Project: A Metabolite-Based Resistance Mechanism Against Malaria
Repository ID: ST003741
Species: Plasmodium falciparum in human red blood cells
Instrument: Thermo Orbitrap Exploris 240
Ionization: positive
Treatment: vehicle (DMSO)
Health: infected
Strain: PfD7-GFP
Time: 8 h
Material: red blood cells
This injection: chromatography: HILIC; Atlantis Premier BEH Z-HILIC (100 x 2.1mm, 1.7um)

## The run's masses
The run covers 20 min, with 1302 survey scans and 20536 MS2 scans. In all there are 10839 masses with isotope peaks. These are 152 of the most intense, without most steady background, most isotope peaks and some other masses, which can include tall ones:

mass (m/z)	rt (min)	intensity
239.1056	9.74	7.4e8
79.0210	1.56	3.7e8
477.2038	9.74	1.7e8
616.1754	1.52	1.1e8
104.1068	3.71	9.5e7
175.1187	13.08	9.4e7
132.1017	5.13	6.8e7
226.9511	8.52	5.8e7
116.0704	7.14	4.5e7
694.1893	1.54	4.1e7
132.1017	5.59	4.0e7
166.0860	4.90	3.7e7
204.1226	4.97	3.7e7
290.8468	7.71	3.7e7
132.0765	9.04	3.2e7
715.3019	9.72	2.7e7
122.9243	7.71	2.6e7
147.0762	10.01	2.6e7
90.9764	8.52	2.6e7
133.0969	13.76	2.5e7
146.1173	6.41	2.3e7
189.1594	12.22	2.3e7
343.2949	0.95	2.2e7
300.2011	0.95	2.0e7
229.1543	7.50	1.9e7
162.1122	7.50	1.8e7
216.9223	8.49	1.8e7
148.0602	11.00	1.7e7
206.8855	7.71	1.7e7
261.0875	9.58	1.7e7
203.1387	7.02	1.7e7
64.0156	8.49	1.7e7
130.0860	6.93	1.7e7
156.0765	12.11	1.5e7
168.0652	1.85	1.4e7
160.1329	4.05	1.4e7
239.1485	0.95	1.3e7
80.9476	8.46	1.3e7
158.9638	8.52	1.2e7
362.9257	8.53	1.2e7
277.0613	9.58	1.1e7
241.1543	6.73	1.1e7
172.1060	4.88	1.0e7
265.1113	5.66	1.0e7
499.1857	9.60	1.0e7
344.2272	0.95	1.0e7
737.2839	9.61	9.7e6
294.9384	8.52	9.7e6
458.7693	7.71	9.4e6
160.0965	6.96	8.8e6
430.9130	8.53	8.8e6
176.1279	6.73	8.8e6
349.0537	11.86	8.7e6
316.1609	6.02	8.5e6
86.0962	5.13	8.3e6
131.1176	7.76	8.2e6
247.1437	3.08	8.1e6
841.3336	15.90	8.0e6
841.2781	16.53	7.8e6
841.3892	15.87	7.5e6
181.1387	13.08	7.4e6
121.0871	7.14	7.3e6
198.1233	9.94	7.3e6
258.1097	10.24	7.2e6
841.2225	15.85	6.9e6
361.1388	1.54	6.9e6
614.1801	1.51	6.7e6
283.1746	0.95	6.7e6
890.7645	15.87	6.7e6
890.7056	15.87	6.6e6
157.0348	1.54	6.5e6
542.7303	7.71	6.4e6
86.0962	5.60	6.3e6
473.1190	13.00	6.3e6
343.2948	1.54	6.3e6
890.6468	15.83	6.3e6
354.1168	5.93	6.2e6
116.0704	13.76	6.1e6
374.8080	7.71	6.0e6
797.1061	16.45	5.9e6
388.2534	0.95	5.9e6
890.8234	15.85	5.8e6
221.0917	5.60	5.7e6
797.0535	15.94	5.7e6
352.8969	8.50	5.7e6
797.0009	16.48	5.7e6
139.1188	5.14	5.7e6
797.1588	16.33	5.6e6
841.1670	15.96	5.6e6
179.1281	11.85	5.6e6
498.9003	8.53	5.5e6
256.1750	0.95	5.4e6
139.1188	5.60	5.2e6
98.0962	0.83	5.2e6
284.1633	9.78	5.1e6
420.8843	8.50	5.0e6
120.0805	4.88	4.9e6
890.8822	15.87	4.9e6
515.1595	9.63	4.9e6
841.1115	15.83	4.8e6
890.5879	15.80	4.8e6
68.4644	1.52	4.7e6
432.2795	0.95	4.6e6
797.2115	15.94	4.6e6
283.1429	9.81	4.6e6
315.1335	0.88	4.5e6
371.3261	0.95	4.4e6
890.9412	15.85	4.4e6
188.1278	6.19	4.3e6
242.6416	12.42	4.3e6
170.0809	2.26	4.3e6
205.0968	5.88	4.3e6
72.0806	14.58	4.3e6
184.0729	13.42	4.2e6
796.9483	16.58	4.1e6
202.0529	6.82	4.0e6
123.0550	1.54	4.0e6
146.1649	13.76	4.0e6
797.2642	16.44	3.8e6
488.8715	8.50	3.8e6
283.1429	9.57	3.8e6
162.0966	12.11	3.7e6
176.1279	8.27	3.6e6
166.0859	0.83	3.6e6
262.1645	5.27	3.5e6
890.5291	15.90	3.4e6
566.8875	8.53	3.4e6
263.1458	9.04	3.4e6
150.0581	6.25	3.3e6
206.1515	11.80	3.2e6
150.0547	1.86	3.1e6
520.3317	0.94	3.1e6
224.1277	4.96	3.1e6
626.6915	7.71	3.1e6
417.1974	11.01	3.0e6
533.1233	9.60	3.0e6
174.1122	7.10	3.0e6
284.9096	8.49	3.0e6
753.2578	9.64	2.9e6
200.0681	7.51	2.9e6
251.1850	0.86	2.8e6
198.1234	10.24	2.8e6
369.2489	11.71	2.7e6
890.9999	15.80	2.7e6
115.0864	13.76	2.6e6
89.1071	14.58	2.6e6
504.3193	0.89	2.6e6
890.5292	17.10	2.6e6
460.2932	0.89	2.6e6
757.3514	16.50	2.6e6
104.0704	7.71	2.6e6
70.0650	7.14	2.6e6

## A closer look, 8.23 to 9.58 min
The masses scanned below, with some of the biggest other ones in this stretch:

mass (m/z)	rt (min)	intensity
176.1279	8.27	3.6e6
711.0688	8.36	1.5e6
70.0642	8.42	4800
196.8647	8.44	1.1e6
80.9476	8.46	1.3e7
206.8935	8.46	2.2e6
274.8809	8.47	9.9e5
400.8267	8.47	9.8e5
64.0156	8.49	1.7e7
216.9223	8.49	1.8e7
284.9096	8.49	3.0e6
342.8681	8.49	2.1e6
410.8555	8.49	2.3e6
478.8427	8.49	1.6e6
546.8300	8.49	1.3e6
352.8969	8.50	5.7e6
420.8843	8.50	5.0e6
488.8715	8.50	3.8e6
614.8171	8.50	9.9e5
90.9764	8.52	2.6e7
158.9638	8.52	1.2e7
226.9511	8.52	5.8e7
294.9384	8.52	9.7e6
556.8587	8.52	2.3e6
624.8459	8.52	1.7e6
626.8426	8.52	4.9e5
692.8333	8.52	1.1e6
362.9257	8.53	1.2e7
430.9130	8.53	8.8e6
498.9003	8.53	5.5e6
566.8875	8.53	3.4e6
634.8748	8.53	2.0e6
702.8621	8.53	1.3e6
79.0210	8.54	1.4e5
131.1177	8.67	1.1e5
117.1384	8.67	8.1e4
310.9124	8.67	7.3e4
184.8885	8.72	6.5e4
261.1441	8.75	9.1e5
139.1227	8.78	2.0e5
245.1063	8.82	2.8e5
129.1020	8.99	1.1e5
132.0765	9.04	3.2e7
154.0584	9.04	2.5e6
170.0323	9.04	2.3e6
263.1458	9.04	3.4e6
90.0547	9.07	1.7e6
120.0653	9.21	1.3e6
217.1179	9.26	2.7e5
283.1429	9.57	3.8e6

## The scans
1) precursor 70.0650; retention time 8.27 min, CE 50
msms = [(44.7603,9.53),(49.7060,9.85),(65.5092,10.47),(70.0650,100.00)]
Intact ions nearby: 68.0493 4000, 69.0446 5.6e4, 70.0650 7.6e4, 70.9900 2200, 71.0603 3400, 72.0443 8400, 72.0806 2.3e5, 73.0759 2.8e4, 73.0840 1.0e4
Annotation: The ion is C4H8N+. Another ion of the same compound would help confirm this.

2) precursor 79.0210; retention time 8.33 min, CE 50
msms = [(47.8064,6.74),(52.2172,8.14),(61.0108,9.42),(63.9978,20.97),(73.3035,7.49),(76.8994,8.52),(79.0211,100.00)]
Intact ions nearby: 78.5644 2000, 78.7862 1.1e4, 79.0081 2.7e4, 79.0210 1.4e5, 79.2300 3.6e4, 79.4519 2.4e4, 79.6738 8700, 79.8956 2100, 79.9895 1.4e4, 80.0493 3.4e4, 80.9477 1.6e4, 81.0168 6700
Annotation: C2H7OS+; most likely C2H6OS as [M+H]+. No structure assigned.

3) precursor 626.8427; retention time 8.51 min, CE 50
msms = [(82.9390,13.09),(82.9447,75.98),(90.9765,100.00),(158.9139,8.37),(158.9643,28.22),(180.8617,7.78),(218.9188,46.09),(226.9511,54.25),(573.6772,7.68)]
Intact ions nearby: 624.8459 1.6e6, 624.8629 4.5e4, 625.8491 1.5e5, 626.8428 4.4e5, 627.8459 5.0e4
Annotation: Reads as inorganic or metal-containing ion.

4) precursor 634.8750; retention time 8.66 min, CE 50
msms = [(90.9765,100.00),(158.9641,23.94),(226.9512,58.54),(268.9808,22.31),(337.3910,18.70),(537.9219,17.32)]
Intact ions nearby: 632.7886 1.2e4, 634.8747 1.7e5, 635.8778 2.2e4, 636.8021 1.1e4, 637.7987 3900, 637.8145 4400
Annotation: Reads as salt cluster ion.

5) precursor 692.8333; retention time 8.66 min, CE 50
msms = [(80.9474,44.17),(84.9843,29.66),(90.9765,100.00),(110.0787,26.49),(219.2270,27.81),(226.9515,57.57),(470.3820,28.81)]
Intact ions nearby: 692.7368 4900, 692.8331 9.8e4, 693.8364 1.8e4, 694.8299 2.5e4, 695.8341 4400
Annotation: Reads as inorganic or metal-containing ion.

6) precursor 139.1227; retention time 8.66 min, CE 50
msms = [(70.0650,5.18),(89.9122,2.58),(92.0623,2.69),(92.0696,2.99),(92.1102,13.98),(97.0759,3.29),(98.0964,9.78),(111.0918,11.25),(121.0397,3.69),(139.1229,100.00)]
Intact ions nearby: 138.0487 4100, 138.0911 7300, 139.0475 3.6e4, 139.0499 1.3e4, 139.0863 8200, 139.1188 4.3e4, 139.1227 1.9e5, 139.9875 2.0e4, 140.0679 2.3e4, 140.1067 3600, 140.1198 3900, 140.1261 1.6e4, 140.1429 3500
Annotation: The ion is C8H15N2+.
Annotated peaks:
  70.0650: C4H8N+ (C4H7N lost)
  92.0623: C7H8+•
  97.0759: C5H9N2+ (C3H6 lost)
  98.0964: C6H12N+ (C2H3N lost)
  111.0918: C6H11N2+ (C2H4 lost)
  139.1229: C8H15N2+ precursor

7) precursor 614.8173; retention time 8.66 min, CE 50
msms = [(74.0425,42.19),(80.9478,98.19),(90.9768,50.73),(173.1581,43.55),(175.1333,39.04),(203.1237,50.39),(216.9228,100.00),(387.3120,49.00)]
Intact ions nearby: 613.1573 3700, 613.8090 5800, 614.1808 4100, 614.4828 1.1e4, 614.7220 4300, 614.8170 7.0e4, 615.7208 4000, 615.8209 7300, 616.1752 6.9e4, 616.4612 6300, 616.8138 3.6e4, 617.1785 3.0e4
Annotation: Reads as inorganic or metal-containing ion. A better scan would help confirm this.

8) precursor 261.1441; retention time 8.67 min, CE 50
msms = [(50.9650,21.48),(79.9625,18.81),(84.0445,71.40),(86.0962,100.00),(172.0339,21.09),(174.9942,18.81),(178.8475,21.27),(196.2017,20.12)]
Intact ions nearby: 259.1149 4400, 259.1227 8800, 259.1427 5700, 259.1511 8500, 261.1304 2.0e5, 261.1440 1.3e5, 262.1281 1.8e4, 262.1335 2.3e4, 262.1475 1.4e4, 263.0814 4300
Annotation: C11H21N2O5+; most likely C11H20N2O5 as [M+H]+. No structure assigned. The spectrum may be mixed.
Annotated peaks:
  84.0445: C4H6NO+
  86.0962: C5H12N+
Candidates for C11H20N2O5 [M+H]+, with the chance of each:
  gamma-Glu-Ile, CCC(C)C(NC(=O)CCC(N)C(=O)O)C(=O)O 12%
  gamma-Glutamylleucine, CC(C)CC(NC(=O)CCC(N)C(=O)O)C(=O)O 5%
  Glu-Leu, CC(C)CC(NC(=O)C(N)CCC(=O)O)C(=O)O 3%
  not listed 80%

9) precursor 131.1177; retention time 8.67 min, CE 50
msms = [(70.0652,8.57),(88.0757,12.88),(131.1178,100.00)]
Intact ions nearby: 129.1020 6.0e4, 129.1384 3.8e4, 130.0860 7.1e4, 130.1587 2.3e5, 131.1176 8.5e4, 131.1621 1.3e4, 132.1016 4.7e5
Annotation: C6H15N2O+; most likely C6H14N2O as [M+H]+. No structure assigned.
Annotated peaks:
  70.0652: C4H8N+ (C2H7NO lost)
  88.0757: C4H10NO+ (C2H5N lost)
  131.1178: C6H15N2O+ precursor
Candidates for C6H14N2O [M+H]+, with the chance of each:
  1-Piperazineethanol, OCCN1CCNCC1 13%
  not listed 87%

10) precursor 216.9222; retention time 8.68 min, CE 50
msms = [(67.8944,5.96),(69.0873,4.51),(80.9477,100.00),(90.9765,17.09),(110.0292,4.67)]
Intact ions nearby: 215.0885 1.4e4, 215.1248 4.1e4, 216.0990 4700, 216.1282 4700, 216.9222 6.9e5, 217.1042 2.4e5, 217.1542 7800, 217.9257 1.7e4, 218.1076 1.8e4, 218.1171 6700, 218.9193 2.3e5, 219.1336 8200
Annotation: Reads as inorganic or metal-containing ion.

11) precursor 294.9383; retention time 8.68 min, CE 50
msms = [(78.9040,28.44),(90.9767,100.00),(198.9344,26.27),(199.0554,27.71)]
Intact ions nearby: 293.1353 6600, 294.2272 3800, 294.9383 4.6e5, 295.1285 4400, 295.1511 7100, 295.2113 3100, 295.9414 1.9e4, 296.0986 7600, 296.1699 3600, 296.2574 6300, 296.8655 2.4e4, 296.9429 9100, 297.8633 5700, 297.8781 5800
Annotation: Reads as salt cluster ion.

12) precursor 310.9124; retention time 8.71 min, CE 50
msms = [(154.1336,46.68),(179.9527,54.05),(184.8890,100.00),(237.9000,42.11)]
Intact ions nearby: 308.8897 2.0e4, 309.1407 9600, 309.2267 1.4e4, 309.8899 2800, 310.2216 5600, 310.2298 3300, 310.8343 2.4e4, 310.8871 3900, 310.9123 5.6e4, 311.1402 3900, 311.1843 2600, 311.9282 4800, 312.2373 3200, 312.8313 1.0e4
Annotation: Reads as inorganic or metal-containing ion.

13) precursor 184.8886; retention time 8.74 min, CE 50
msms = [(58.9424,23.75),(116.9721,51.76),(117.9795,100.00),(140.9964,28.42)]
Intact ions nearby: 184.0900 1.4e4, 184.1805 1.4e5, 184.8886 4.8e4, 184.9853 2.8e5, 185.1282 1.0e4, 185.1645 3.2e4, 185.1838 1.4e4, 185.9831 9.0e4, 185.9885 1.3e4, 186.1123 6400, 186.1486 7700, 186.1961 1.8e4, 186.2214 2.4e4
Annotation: Reads as inorganic or metal-containing ion. The spectrum may be mixed.

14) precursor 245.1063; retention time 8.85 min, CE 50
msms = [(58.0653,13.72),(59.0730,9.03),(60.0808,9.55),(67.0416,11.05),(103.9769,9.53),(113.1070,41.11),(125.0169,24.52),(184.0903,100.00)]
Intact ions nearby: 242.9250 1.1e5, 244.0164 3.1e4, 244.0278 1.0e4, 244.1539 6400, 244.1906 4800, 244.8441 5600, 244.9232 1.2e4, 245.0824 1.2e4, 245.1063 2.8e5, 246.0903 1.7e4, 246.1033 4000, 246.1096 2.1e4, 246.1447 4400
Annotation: The ion is C9H17N4O2S+.
Annotated peaks:
  58.0653: C3H8N+
  60.0808: C3H10N+
  113.1070: C6H13N2+
  125.0169: C5H5N2S+
  184.0903: C8H14N3S+ (CH3NO2 lost)

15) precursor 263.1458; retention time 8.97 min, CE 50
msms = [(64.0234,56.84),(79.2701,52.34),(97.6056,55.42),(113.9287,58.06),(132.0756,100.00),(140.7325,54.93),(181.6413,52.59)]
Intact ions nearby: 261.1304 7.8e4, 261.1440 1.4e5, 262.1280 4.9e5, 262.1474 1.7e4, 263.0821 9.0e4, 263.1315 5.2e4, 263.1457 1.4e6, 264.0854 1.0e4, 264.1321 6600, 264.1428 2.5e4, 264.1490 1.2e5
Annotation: The ion is C8H19N6O4+. Another ion of the same compound would help confirm this. Some main peaks are unassigned, so the spectrum may be mixed.

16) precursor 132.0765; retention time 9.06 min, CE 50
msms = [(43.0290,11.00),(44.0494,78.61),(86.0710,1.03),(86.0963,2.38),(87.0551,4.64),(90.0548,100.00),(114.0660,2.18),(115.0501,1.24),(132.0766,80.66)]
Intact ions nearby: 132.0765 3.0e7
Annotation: [M+H]+, C4H9N3O2, CN(CC(=O)O)C(=N)N, Creatine [level 2].
Annotated peaks:
  44.0494: C2H6N+ (C2H4N2O2 lost)
  86.0710: C3H8N3+ (CH2O2 lost)
  87.0551: C3H7N2O+ (CH3NO lost)
  90.0548: C3H8NO2+ (CH2N2 lost)
  114.0660: C4H8N3O+ (H2O lost)
  115.0501: C4H7N2O2+ (NH3 lost)
  132.0766: C4H10N3O2+ precursor

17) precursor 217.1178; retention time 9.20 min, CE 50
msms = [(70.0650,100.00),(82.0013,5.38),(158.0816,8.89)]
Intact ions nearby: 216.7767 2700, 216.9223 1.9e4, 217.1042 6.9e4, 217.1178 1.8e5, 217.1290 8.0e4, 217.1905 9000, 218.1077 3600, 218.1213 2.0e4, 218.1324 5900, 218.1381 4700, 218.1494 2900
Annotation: The ion is C9H17N2O4+. Likely class: Carboxylic acids and derivatives.
Annotated peaks:
  70.0650: C4H8N+
  158.0816: C7H12NO3+ (C2H5NO lost)
Candidates for C9H16N2O4 [M+H]+, with the chance of each:
  2,5-Bis(acetylamino)pentanoic acid, CC(=O)NCCCC(NC(C)=O)C(=O)O 30%
  not listed 70%

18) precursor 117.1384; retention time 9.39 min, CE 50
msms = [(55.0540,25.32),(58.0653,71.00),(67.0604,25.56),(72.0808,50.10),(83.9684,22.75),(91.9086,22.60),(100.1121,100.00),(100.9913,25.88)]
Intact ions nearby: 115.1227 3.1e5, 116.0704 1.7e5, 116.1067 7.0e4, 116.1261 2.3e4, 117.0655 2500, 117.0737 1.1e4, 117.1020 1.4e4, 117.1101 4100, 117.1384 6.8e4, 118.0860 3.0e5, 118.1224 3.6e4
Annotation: C6H17N2+; most likely C6H16N2 as [M+H]+. No structure assigned.
Annotated peaks:
  55.0540: C4H7+
  58.0653: C3H8N+ (C3H9N lost)
  72.0808: C4H10N+ (C2H7N lost)
  100.1121: C6H14N+ (NH3 lost)

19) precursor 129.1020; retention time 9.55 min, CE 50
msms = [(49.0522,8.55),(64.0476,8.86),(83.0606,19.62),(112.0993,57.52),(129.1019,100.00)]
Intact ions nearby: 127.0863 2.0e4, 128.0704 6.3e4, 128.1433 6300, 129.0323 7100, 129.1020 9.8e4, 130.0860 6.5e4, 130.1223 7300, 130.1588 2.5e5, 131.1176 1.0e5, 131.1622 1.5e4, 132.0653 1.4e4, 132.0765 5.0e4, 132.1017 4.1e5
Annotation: C6H13N2O+; most likely C6H12N2O as [M+H]+. No structure assigned.
Annotated peaks:
  83.0606: C4H7N2+ (C2H6O lost)
  129.1019: C6H13N2O+ precursor
Candidates for C6H12N2O [M+H]+, with the chance of each:
  N-(3,4,5,6-tetrahydro-2H-azepin-7-yl)hydroxylamine, ONC1=NCCCCC1 28%
  not listed 72%

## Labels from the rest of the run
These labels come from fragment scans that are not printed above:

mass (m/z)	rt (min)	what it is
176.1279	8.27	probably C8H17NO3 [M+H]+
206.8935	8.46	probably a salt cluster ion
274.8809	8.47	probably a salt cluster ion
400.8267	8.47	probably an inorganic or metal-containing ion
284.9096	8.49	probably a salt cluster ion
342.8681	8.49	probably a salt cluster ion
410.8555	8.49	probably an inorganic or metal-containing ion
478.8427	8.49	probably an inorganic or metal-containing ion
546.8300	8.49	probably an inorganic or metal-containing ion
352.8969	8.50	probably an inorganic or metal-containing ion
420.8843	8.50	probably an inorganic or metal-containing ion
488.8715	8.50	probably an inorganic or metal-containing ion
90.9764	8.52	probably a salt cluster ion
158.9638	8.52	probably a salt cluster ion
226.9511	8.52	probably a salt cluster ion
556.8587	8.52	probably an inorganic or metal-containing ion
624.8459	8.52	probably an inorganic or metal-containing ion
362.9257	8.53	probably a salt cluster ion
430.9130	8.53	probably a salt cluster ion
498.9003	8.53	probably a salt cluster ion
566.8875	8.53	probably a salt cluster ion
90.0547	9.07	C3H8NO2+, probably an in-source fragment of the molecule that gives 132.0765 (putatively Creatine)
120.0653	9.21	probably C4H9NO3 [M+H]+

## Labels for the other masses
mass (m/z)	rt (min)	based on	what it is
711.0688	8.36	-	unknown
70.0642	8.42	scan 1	probably C4H8N+
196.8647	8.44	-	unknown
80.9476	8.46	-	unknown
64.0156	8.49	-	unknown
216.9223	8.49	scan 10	probably an inorganic or metal-containing ion
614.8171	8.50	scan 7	probably an inorganic or metal-containing ion
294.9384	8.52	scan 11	probably a salt cluster ion
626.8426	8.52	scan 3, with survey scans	probably an isotope peak of 624.8459
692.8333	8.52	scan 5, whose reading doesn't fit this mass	unknown
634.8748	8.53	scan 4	probably a salt cluster ion
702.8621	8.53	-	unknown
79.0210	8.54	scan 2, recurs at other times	probably C2H6OS [M+H]+ (perhaps background, or a peak's tail)
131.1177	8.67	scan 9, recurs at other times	probably C6H14N2O [M+H]+ (perhaps background, or a peak's tail)
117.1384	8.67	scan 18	probably C6H16N2 [M+H]+
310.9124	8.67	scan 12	probably an inorganic or metal-containing ion
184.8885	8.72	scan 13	probably an inorganic or metal-containing ion
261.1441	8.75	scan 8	probably C11H20N2O5 [M+H]+ (the spectrum may be mixed)
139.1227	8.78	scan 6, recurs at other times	C8H15N2+ (perhaps background, or a peak's tail)
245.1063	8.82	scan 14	C9H17N4O2S+
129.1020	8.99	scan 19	probably C6H12N2O [M+H]+
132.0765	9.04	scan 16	putatively Creatine, C4H9N3O2 [M+H]+
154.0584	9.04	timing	probably [M+Na]+ of the molecule that gives 132.0765 (putatively Creatine)
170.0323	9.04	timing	probably [M+K]+ of the molecule that gives 132.0765 (putatively Creatine)
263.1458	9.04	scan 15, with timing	probably [2M+H]+ of the molecule that gives 132.0765 (putatively Creatine)
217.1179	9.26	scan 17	C9H17N2O4+
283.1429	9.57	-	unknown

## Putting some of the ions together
- At 9.04 min, 5 masses probably come from one molecule, putatively Creatine (C4H9N3O2): 132.0765 [M+H]+, 154.0584 [M+Na]+, 170.0323 [M+K]+, 263.1458 [2M+H]+ and 90.0547 fragment.